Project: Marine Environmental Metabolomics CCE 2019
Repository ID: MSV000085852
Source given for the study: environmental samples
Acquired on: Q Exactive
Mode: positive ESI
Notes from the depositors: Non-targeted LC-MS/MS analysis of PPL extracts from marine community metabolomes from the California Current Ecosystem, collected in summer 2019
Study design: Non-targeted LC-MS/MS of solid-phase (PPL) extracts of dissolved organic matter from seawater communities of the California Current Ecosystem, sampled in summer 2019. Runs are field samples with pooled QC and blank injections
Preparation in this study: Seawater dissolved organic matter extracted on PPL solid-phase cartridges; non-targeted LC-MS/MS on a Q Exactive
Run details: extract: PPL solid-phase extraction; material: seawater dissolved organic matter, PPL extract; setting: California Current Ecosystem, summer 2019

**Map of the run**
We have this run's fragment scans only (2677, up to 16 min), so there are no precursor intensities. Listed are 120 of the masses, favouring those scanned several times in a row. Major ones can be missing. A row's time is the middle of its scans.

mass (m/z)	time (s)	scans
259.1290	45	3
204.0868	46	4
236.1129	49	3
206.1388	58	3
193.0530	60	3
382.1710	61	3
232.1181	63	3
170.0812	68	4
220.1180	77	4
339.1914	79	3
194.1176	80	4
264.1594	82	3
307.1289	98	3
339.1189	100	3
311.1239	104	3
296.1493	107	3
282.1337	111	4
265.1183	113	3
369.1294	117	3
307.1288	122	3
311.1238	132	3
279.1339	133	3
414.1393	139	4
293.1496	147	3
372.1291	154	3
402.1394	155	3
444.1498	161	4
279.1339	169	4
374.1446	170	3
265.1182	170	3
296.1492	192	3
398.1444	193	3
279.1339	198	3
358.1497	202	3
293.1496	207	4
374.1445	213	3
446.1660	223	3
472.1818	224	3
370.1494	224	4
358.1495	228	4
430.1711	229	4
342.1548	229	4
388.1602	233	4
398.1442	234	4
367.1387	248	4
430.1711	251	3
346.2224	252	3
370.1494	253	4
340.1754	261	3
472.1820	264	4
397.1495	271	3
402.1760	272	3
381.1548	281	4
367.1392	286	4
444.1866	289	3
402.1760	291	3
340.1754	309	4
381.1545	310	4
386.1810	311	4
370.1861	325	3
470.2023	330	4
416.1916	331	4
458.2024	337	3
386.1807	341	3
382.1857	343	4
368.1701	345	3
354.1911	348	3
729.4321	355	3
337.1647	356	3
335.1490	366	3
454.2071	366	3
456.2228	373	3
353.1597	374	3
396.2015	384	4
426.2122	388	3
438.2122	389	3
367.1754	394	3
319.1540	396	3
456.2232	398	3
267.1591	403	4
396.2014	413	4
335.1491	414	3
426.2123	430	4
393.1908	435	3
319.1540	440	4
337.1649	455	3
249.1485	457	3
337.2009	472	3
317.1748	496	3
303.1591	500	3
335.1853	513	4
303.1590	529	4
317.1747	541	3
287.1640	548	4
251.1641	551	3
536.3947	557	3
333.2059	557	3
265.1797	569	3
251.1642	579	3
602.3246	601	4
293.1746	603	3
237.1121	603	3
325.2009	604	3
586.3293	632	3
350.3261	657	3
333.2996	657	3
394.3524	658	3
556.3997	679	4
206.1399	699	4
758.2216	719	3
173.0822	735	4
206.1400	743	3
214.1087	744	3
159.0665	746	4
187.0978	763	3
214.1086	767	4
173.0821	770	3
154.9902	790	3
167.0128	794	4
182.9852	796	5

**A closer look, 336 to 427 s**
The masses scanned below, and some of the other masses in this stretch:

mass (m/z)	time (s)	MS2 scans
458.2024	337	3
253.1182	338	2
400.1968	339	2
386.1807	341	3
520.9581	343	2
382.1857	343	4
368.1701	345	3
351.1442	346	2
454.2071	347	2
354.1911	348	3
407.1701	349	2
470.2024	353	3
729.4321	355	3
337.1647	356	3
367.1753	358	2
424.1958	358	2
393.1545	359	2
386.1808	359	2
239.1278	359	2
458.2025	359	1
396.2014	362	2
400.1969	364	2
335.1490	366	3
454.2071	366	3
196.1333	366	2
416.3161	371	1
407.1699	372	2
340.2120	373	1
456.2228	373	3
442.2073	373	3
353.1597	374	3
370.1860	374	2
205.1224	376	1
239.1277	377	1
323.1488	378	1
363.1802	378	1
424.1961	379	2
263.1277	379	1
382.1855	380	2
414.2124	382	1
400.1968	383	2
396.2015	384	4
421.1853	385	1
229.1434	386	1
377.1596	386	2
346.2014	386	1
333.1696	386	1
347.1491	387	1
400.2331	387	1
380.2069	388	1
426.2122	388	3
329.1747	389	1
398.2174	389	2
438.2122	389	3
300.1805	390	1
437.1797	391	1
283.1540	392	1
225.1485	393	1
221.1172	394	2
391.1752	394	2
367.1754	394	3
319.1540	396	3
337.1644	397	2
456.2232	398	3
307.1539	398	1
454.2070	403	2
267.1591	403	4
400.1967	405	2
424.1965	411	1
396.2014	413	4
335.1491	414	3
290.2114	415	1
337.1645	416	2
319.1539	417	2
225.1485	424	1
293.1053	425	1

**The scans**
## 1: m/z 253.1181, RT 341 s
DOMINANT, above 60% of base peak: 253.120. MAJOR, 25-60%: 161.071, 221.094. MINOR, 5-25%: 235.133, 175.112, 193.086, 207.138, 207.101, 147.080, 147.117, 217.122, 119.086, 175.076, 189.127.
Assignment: Likely formula C12H16N2O4 ([M+H]+, ion C12H17N2O4+).
Fragment ions:
119.086 = C9H11+ (C3H6N2O4 lost)
147.080 = C10H11O+ (C2H6N2O3 lost)
147.117 = C11H15+ (CH2N2O4 lost)
161.071 = C9H9N2O+ (C3H8O3 lost)
175.076 = C11H11O2+ (CH6N2O2 lost)
193.086 = C11H13O3+ (CH4N2O lost)
253.120 = precursor

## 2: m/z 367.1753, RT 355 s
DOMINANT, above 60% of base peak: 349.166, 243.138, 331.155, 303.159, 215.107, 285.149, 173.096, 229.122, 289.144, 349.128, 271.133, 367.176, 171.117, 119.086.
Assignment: Likely formula C19H26O7 ([M+H]+, ion C19H27O7+).
Fragment ions:
119.086 = C9H11+
171.117 = C13H15+ (C6H12O7 lost)
173.096 = C12H13O+ (C7H14O6 lost)
215.107 = C14H15O2+ (C5H12O5 lost)
229.122 = C15H17O2+ (C4H10O5 lost)
243.138 = C16H19O2+ (C3H8O5 lost)
271.133 = C17H19O3+
285.149 = C18H21O3+
289.144 = C17H21O4+ (C2H6O3 lost)
303.159 = C18H23O4+ (CH2O2 + H2O lost)
331.155 = C19H23O5+ (2 H2O lost)
367.176 = precursor

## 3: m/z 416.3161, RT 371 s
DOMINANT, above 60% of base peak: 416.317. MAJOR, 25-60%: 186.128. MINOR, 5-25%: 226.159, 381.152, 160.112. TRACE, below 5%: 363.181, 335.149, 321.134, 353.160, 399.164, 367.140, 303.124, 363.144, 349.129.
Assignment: Ion formula probably C26H42NO3+. The call may need more than this one scan.

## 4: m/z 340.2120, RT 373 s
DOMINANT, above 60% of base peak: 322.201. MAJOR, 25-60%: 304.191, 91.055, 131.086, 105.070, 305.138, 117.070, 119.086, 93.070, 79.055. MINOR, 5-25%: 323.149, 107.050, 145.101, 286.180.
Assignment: Composition C18H30NO5+; not identified further.
Fragment ions:
79.055 = C6H7+
91.055 = C7H7+
93.070 = C7H9+
105.070 = C8H9+
107.050 = C7H7O+
117.070 = C9H9+
119.086 = C9H11+
131.086 = C10H11+
286.180 = C18H24NO2+ (3 H2O lost)
304.191 = C18H26NO3+ (2 H2O lost)
322.201 = C18H28NO4+ (H2O lost)

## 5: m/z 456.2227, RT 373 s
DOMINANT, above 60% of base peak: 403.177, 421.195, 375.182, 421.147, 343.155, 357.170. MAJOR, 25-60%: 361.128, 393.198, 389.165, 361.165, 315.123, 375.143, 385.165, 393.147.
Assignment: Likely formula C22H30O9 ([M+NH4]+, ion C22H34NO9+).
Fragment ions:
343.155 = C20H23O5+
357.170 = C21H25O5+
361.128 = C19H21O7+
361.165 = C20H25O6+
375.182 = C21H27O6+
385.165 = C22H25O6+
403.177 = C22H27O7+ (2 H2O + NH3 lost)

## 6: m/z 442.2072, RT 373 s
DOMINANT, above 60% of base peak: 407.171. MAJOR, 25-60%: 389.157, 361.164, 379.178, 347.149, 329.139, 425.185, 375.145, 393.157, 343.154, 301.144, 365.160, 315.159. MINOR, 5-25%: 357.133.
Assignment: Likely formula C21H28O9 ([M+NH4]+, ion C21H32NO9+).
Fragment ions:
301.144 = C18H21O4+
315.159 = C19H23O4+
329.139 = C19H21O5+
343.154 = C20H23O5+
347.149 = C19H23O6+
357.133 = C20H21O6+
361.164 = C20H25O6+
365.160 = C19H25O7+ (C2H7NO2 lost)
375.145 = C20H23O7+
407.171 = C21H27O8+ (H2O + NH3 lost)

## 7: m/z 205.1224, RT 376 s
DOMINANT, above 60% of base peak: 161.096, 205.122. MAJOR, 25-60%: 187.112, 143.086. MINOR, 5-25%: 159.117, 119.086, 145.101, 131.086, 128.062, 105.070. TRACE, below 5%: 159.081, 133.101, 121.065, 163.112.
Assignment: Composition C13H17O2+; not identified further.
Fragment ions:
105.070 = C8H9+ (C5H8O2 lost)
119.086 = C9H11+ (C4H6O2 lost)
121.065 = C8H9O+ (C5H8O lost)
131.086 = C10H11+ (C3H6O2 lost)
143.086 = C11H11+ (C2H6O2 lost)
159.081 = C11H11O+ (C2H6O lost)
159.117 = C12H15+ (CH2O2 lost)
161.096 = C11H13O+ (C2H4O lost)
163.112 = C11H15O+ (C2H2O lost)
187.112 = C13H15O+ (H2O lost)
205.122 = precursor

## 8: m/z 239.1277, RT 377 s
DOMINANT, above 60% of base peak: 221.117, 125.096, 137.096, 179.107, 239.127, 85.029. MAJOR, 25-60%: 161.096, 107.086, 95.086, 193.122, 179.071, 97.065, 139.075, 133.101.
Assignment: Likely formula C13H18O4 ([M+H]+, ion C13H19O4+).
Fragment ions:
85.029 = C4H5O2+ (C9H14O2 lost)
95.086 = C7H11+ (C6H8O4 lost)
97.065 = C6H9O+ (C7H10O3 lost)
107.086 = C8H11+ (C5H8O4 lost)
125.096 = C8H13O+ (C5H6O3 lost)
137.096 = C9H13O+ (C4H6O3 lost)
139.075 = C8H11O2+ (C5H8O2 lost)
161.096 = C11H13O+ (C2H6O3 lost)
179.071 = C10H11O3+ (C3H8O lost)
179.107 = C11H15O2+ (C2H4O2 lost)
193.122 = C12H17O2+ (CH2O2 lost)
221.117 = C13H17O3+ (H2O lost)
239.127 = precursor

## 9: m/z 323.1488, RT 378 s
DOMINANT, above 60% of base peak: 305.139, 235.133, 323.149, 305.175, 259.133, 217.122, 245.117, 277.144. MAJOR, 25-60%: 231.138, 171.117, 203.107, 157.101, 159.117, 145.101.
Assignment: Composition C17H23O6+; not identified further.
Fragment ions:
159.117 = C12H15+ (C5H8O6 lost)
171.117 = C13H15+ (C4H8O6 lost)
203.107 = C13H15O2+ (C4H8O4 lost)
217.122 = C14H17O2+ (C3H6O4 lost)
231.138 = C15H19O2+ (C2H4O4 lost)
235.133 = C14H19O3+ (C3H4O3 lost)
245.117 = C15H17O3+ (C2H6O3 lost)
259.133 = C16H19O3+ (CH2O2 + H2O lost)
277.144 = C16H21O4+ (CH2O2 lost)
305.139 = C17H21O5+ (H2O lost)
323.149 = precursor

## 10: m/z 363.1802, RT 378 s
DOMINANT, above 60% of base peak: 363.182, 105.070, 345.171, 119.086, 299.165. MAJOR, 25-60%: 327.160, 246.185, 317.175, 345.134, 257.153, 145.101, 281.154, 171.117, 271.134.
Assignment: Composition C20H27O6+; not identified further.
Fragment ions:
105.070 = C8H9+
119.086 = C9H11+
171.117 = C13H15+ (C7H12O6 lost)
257.153 = C17H21O2+ (C3H6O4 lost)
271.134 = C17H19O3+ (C3H8O3 lost)
281.154 = C19H21O2+
299.165 = C19H23O3+ (CH2O2 + H2O lost)
317.175 = C19H25O4+ (CH2O2 lost)
327.160 = C20H23O4+ (2 H2O lost)
345.171 = C20H25O5+ (H2O lost)
363.182 = precursor

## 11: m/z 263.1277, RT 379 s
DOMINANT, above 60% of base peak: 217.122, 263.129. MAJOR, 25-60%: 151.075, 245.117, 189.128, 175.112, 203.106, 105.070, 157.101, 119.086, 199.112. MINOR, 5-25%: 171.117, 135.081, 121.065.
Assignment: Composition C15H19O4+; not identified further.
Fragment ions:
105.070 = C8H9+ (C7H10O4 lost)
119.086 = C9H11+ (C6H8O4 lost)
121.065 = C8H9O+ (C7H10O3 lost)
135.081 = C9H11O+ (C6H8O3 lost)
151.075 = C9H11O2+ (C6H8O2 lost)
171.117 = C13H15+ (C2H4O4 lost)
175.112 = C12H15O+ (C3H4O3 lost)
189.128 = C13H17O+ (C2H2O3 lost)
199.112 = C14H15O+ (CH2O2 + H2O lost)
203.106 = C13H15O2+ (C2H4O2 lost)
217.122 = C14H17O2+ (CH2O2 lost)
263.129 = precursor

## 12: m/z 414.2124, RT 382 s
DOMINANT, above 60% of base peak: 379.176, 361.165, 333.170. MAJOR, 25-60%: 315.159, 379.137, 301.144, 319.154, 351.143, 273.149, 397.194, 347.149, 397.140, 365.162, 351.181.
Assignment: Likely formula C20H28O8 ([M+NH4]+, ion C20H32NO8+).
Fragment ions:
273.149 = C17H21O3+
301.144 = C18H21O4+
315.159 = C19H23O4+
319.154 = C18H23O5+
333.170 = C19H25O5+
347.149 = C19H23O6+
351.143 = C18H23O7+
351.181 = C19H27O6+ (CH5NO2 lost)
361.165 = C20H25O6+ (2 H2O + NH3 lost)
379.176 = C20H27O7+ (H2O + NH3 lost)

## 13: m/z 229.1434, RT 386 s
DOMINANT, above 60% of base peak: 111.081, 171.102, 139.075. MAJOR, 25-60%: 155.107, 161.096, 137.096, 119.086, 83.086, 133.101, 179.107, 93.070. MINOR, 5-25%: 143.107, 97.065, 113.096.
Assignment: Likely formula C12H20O4 ([M+H]+, ion C12H21O4+).
Fragment ions:
83.086 = C6H11+ (C6H10O4 lost)
93.070 = C7H9+ (C5H12O4 lost)
97.065 = C6H9O+ (C6H12O3 lost)
111.081 = C7H11O+ (C5H10O3 lost)
113.096 = C7H13O+ (C5H8O3 lost)
119.086 = C9H11+
137.096 = C9H13O+ (C3H8O3 lost)
139.075 = C8H11O2+ (C4H10O2 lost)
143.107 = C8H15O2+ (C4H6O2 lost)
155.107 = C9H15O2+ (C3H6O2 lost)
161.096 = C11H13O+
171.102 = C9H15O3+ (C3H6O lost)
179.107 = C11H15O2+

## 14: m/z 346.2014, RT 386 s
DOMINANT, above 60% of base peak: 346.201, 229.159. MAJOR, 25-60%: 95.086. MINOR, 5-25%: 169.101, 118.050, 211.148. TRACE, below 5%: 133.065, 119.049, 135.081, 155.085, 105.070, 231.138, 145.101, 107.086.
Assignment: Composition C20H28NO4+; not identified further.
Fragment ions:
95.086 = C7H11+
105.070 = C8H9+
107.086 = C8H11+
118.050 = C4H8NO3+
119.049 = C8H7O+
133.065 = C9H9O+
135.081 = C9H11O+
155.085 = C12H11+ (C8H17NO4 lost)
169.101 = C13H13+ (C7H15NO4 lost)
211.148 = C16H19+ (C4H9NO4 lost)
229.159 = C16H21O+ (C4H7NO3 lost)
231.138 = C15H19O2+ (C5H9NO2 lost)
346.201 = precursor

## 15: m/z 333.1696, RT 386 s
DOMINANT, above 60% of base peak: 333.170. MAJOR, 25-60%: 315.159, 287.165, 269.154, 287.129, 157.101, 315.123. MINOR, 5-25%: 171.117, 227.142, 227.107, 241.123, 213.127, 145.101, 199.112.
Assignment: Composition C19H25O5+; not identified further.
Fragment ions:
171.117 = C13H15+ (C6H10O5 lost)
199.112 = C14H15O+ (C5H10O4 lost)
213.127 = C15H17O+ (C4H8O4 lost)
227.107 = C15H15O2+ (C4H10O3 lost)
241.123 = C16H17O2+ (C3H8O3 lost)
269.154 = C18H21O2+ (CH2O2 + H2O lost)
287.129 = C17H19O4+ (C2H6O lost)
287.165 = C18H23O3+ (CH2O2 lost)
315.159 = C19H23O4+ (H2O lost)
333.170 = precursor

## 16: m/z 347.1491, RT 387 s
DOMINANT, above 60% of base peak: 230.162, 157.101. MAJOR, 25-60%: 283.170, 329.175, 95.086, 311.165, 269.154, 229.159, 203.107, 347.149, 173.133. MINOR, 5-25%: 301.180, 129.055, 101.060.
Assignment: Ion formula probably C19H23O6+.
Fragment ions:
95.086 = C7H11+
101.060 = C5H9O2+
129.055 = C6H9O3+
173.133 = C13H17+ (C6H6O6 lost)
203.107 = C13H15O2+ (C6H8O4 lost)
229.159 = C16H21O+ (C3H2O5 lost)
269.154 = C18H21O2+ (CH2O4 lost)
347.149 = precursor
Structure candidates for C19H22O6 [M+H]+, most likely first:
CC12C(=O)OC3CC4C5OC(=O)C=C5CCC4C4(CCC1(O)OC4)C32: 0.09
CC1=CC(=O)CC2C1CCC(C)C21CC(C2=CC(O)OC2=O)OC1=O: 0.05
Gibberellic acid, C=C1CC23CC1(O)CCC2C12C=CC(O)C(C)(C(=O)O1)C2C3C(=O)O: 0.04
something else: 0.82

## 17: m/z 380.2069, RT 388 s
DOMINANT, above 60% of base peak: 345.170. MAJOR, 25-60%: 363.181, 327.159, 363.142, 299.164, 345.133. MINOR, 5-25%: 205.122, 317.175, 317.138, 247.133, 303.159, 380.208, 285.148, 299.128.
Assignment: Likely formula C20H26O6 ([M+NH4]+, ion C20H30NO6+).
Fragment ions:
205.122 = C13H17O2+ (C7H13NO4 lost)
247.133 = C15H19O3+ (C5H11NO3 lost)
285.148 = C18H21O3+
299.128 = C18H19O4+
299.164 = C19H23O3+
303.159 = C18H23O4+ (C2H7NO2 lost)
317.138 = C18H21O5+
317.175 = C19H25O4+ (CH5NO2 lost)
327.159 = C20H23O4+ (2 H2O + NH3 lost)
345.170 = C20H25O5+ (H2O + NH3 lost)
363.181 = C20H27O6+ (NH3 lost)
380.208 = precursor

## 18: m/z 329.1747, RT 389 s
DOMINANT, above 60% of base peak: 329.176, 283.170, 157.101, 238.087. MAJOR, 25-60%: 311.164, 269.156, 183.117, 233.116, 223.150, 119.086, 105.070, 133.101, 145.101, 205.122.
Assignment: Composition C20H25O4+; not identified further.
Fragment ions:
105.070 = C8H9+
119.086 = C9H11+
183.117 = C14H15+ (C6H10O4 lost)
205.122 = C13H17O2+ (C7H8O2 lost)
283.170 = C19H23O2+ (CH2O2 lost)
311.164 = C20H23O3+ (H2O lost)
329.176 = precursor

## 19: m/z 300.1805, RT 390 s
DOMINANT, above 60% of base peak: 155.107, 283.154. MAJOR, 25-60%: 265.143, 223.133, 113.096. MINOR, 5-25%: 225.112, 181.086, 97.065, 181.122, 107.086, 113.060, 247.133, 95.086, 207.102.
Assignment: Likely formula C15H22O5 ([M+NH4]+, ion C15H26NO5+).
Fragment ions:
95.086 = C7H11+
97.065 = C6H9O+
107.086 = C8H11+ (C7H15NO5 lost)
113.060 = C6H9O2+ (C9H17NO3 lost)
113.096 = C7H13O+ (C8H13NO4 lost)
155.107 = C9H15O2+ (C6H11NO3 lost)
181.086 = C10H13O3+ (C5H13NO2 lost)
181.122 = C11H17O2+ (C4H9NO3 lost)
207.102 = C12H15O3+
223.133 = C13H19O3+ (C2H7NO2 lost)
225.112 = C12H17O4+ (C3H9NO lost)
247.133 = C15H19O3+ (2 H2O + NH3 lost)
265.143 = C15H21O4+ (H2O + NH3 lost)
283.154 = C15H23O5+ (NH3 lost)

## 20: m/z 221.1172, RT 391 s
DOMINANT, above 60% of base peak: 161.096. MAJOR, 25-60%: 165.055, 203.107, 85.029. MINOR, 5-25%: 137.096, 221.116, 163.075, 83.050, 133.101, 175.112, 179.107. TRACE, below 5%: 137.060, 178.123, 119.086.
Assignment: Composition C13H17O3+; not identified further.
Fragment ions:
83.050 = C5H7O+ (C8H10O2 lost)
85.029 = C4H5O2+ (C9H12O lost)
137.060 = C8H9O2+ (C5H8O lost)
137.096 = C9H13O+ (C4H4O2 lost)
161.096 = C11H13O+ (C2H4O2 lost)
163.075 = C10H11O2+ (C3H6O lost)
165.055 = C9H9O3+ (C4H8 lost)
175.112 = C12H15O+ (CH2O2 lost)
179.107 = C11H15O2+ (C2H2O lost)
203.107 = C13H15O2+ (H2O lost)
221.116 = precursor

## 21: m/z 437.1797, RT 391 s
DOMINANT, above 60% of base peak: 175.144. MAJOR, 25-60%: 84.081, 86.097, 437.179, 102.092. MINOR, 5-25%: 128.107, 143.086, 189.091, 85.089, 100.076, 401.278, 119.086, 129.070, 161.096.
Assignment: By mass alone: 143.086 C11H11+, 129.070 C10H9+, 128.107 C7H14NO+, 119.086 C9H11+, 102.092 C5H12NO+, 100.076 C5H10NO+, 86.097 C5H12N+. Commonly read as 86.097 (leucine or isoleucine immonium), though other structures fit. No formula scored well. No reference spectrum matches.

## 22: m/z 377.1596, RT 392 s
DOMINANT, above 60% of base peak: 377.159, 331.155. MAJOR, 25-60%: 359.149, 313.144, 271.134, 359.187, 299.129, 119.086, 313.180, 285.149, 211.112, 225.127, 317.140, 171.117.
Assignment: Composition C20H25O7+; not identified further.
Fragment ions:
119.086 = C9H11+
171.117 = C13H15+
211.112 = C15H15O+ (C5H10O6 lost)
225.127 = C16H17O+ (C4H8O6 lost)
271.134 = C17H19O3+ (C3H6O4 lost)
285.149 = C18H21O3+ (C2H4O4 lost)
299.129 = C18H19O4+ (C2H6O3 lost)
313.144 = C19H21O4+ (CH2O2 + H2O lost)
317.140 = C18H21O5+ (C2H4O2 lost)
331.155 = C19H23O5+ (CH2O2 lost)
359.149 = C20H23O6+ (H2O lost)
377.159 = precursor

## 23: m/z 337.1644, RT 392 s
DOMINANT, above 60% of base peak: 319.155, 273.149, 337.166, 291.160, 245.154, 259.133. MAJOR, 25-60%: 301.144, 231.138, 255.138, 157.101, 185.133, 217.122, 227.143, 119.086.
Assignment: Likely formula C18H24O6 ([M+H]+, ion C18H25O6+).
Fragment ions:
119.086 = C9H11+
185.133 = C14H17+ (C4H8O6 lost)
217.122 = C14H17O2+ (C4H8O4 lost)
227.143 = C16H19O+ (C2H6O5 lost)
231.138 = C15H19O2+ (C3H6O4 lost)
245.154 = C16H21O2+ (C2H4O4 lost)
255.138 = C17H19O2+
259.133 = C16H19O3+ (C2H6O3 lost)
273.149 = C17H21O3+ (CH2O2 + H2O lost)
291.160 = C17H23O4+ (CH2O2 lost)
301.144 = C18H21O4+ (2 H2O lost)
319.155 = C18H23O5+ (H2O lost)
337.166 = precursor

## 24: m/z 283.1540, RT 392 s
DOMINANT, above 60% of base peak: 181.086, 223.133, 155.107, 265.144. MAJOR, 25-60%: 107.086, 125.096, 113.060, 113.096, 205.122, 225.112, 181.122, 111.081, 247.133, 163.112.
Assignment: Comes out with scan 19, and the two masses fit one molecule, C15H22O5, as [M+NH4]+ there and [M+H]+ here. The ion is then C15H23O5+.
Fragment ions:
107.086 = C8H11+ (C7H12O5 lost)
111.081 = C7H11O+ (C8H12O4 lost)
113.060 = C6H9O2+ (C9H14O3 lost)
113.096 = C7H13O+ (C8H10O4 lost)
125.096 = C8H13O+ (C7H10O4 lost)
155.107 = C9H15O2+ (C6H8O3 lost)
163.112 = C11H15O+ (C4H8O4 lost)
181.086 = C10H13O3+ (C5H10O2 lost)
181.122 = C11H17O2+ (C4H6O3 lost)
205.122 = C13H17O2+ (C2H6O3 lost)
223.133 = C13H19O3+ (C2H4O2 lost)
225.112 = C12H17O4+ (C3H6O lost)
247.133 = C15H19O3+ (2 H2O lost)
265.144 = C15H21O4+ (H2O lost)

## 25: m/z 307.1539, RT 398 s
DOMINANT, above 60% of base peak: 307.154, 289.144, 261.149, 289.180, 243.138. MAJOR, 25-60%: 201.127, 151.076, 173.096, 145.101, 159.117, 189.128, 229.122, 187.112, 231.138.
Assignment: Likely formula C17H22O5 ([M+H]+, ion C17H23O5+).
Fragment ions:
151.076 = C9H11O2+ (C8H12O3 lost)
159.117 = C12H15+ (C5H8O5 lost)
173.096 = C12H13O+ (C5H10O4 lost)
187.112 = C13H15O+ (C4H8O4 lost)
189.128 = C13H17O+ (C4H6O4 lost)
201.127 = C14H17O+ (C3H6O4 lost)
229.122 = C15H17O2+ (C2H6O3 lost)
231.138 = C15H19O2+ (C2H4O3 lost)
243.138 = C16H19O2+ (CH2O2 + H2O lost)
261.149 = C16H21O3+ (CH2O2 lost)
289.144 = C17H21O4+ (H2O lost)
307.154 = precursor
Structure candidates for C17H22O5 [M+H]+, most likely first:
Tenulin, CC1CC2OC(=O)C3(C)C2C(OC3(C)O)C2(C)C(=O)C=CC12: 0.09
Arnicolide A, CC(=O)OC1C2C(CC(C)C3C=CC(=O)C31C)OC(=O)C2C: 0.04
something else: 0.87

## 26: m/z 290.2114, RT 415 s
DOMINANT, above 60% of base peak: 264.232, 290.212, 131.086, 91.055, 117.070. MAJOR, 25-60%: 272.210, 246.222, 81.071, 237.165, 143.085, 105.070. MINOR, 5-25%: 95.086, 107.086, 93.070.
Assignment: Ion formula probably C18H28NO2+.
Fragment ions:
81.071 = C6H9+
91.055 = C7H7+ (C11H21NO2 lost)
93.070 = C7H9+ (C11H19NO2 lost)
95.086 = C7H11+ (C11H17NO2 lost)
105.070 = C8H9+ (C10H19NO2 lost)
107.086 = C8H11+ (C10H17NO2 lost)
117.070 = C9H9+ (C9H19NO2 lost)
131.086 = C10H11+ (C8H17NO2 lost)
143.085 = C11H11+ (C7H17NO2 lost)
237.165 = C18H21+ (2 H2O + NH3 lost)
246.222 = C17H28N+ (CO2 lost)
290.212 = precursor

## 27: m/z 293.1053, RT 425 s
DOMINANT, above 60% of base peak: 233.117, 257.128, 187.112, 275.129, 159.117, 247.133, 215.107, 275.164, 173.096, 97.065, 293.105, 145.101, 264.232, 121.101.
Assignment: Likely calcium adduct ion: CaC12H19N3O3+.

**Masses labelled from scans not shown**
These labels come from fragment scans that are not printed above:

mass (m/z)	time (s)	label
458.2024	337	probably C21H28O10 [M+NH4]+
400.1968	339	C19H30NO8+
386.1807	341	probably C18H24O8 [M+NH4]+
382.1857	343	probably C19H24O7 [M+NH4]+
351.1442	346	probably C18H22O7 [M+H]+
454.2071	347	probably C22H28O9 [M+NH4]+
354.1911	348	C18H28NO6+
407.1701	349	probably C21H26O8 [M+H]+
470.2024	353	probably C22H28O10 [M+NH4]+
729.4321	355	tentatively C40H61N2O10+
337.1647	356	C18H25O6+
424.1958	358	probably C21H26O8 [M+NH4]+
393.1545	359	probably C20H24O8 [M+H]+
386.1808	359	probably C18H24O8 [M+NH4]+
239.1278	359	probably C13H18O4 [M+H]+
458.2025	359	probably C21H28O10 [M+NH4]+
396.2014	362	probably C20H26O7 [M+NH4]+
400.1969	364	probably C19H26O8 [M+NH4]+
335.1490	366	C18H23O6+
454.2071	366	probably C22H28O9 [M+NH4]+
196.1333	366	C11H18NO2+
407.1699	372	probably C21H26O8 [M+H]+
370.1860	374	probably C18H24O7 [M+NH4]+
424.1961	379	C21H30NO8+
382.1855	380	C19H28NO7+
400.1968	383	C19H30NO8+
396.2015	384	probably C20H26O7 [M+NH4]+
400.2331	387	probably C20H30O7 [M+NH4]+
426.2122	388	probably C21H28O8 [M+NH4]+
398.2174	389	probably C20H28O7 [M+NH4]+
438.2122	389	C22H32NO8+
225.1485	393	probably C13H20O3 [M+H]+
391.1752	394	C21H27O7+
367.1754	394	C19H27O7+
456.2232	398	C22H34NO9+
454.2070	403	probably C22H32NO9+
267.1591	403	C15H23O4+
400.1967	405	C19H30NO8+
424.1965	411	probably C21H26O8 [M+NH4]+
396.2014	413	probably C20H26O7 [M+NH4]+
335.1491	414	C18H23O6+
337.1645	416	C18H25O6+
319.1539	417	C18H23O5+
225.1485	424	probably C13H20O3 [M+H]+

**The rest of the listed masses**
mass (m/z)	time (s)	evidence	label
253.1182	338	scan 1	probably C12H16N2O4 [M+H]+
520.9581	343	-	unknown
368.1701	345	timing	probably [M+NH4]+ of the molecule that gives 351.1442 (C18H22O7)
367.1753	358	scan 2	probably C19H26O7 [M+H]+
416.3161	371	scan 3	tentatively C26H42NO3+
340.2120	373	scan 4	C18H30NO5+
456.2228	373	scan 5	probably C22H30O9 [M+NH4]+
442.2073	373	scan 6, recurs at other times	probably C21H28O9 [M+NH4]+ (perhaps background, or a peak's tail)
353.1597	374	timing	probably [M+H]+ of the molecule that gives 370.1860 (C18H24O7)
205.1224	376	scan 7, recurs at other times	C13H17O2+ (perhaps background, or a peak's tail)
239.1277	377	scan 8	probably C13H18O4 [M+H]+
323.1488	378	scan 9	C17H23O6+
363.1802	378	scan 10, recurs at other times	C20H27O6+ (perhaps background, or a peak's tail)
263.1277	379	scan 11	C15H19O4+
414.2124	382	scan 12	probably C20H28O8 [M+NH4]+
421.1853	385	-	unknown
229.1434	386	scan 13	probably C12H20O4 [M+H]+
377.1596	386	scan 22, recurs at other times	C20H25O7+ (perhaps background, or a peak's tail)
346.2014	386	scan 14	C20H28NO4+
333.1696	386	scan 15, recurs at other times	C19H25O5+ (perhaps background, or a peak's tail)
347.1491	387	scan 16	tentatively C19H23O6+
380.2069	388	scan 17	probably C20H26O6 [M+NH4]+
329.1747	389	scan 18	C20H25O4+
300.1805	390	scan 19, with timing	probably [M+NH4]+ of the molecule that gives 283.1540 (C15H22O5)
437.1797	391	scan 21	unknown
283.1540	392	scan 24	probably C15H22O5 [M+H]+
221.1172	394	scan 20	C13H17O3+
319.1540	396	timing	probably [M+H-H2O]+ of the molecule that gives 337.1644 (C18H24O6)
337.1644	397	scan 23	probably C18H24O6 [M+H]+
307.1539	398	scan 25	probably C17H22O5 [M+H]+
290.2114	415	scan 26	tentatively C18H28NO2+
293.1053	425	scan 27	probably a calcium adduct ion

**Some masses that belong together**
- At 346 s, 2 masses probably come from one molecule, C18H22O7: 351.1442 [M+H]+ and 368.1701 [M+NH4]+.
- At 374 s, 2 masses probably come from one molecule, C18H24O7: 370.1860 [M+NH4]+ and 353.1597 [M+H]+.
- At 392 s, 2 masses probably come from one molecule, C15H22O5: 283.1540 [M+H]+ and 300.1805 [M+NH4]+.
- At 397 s, 2 masses probably come from one molecule, C18H24O6: 337.1644 [M+H]+ and 319.1540 [M+H-H2O]+.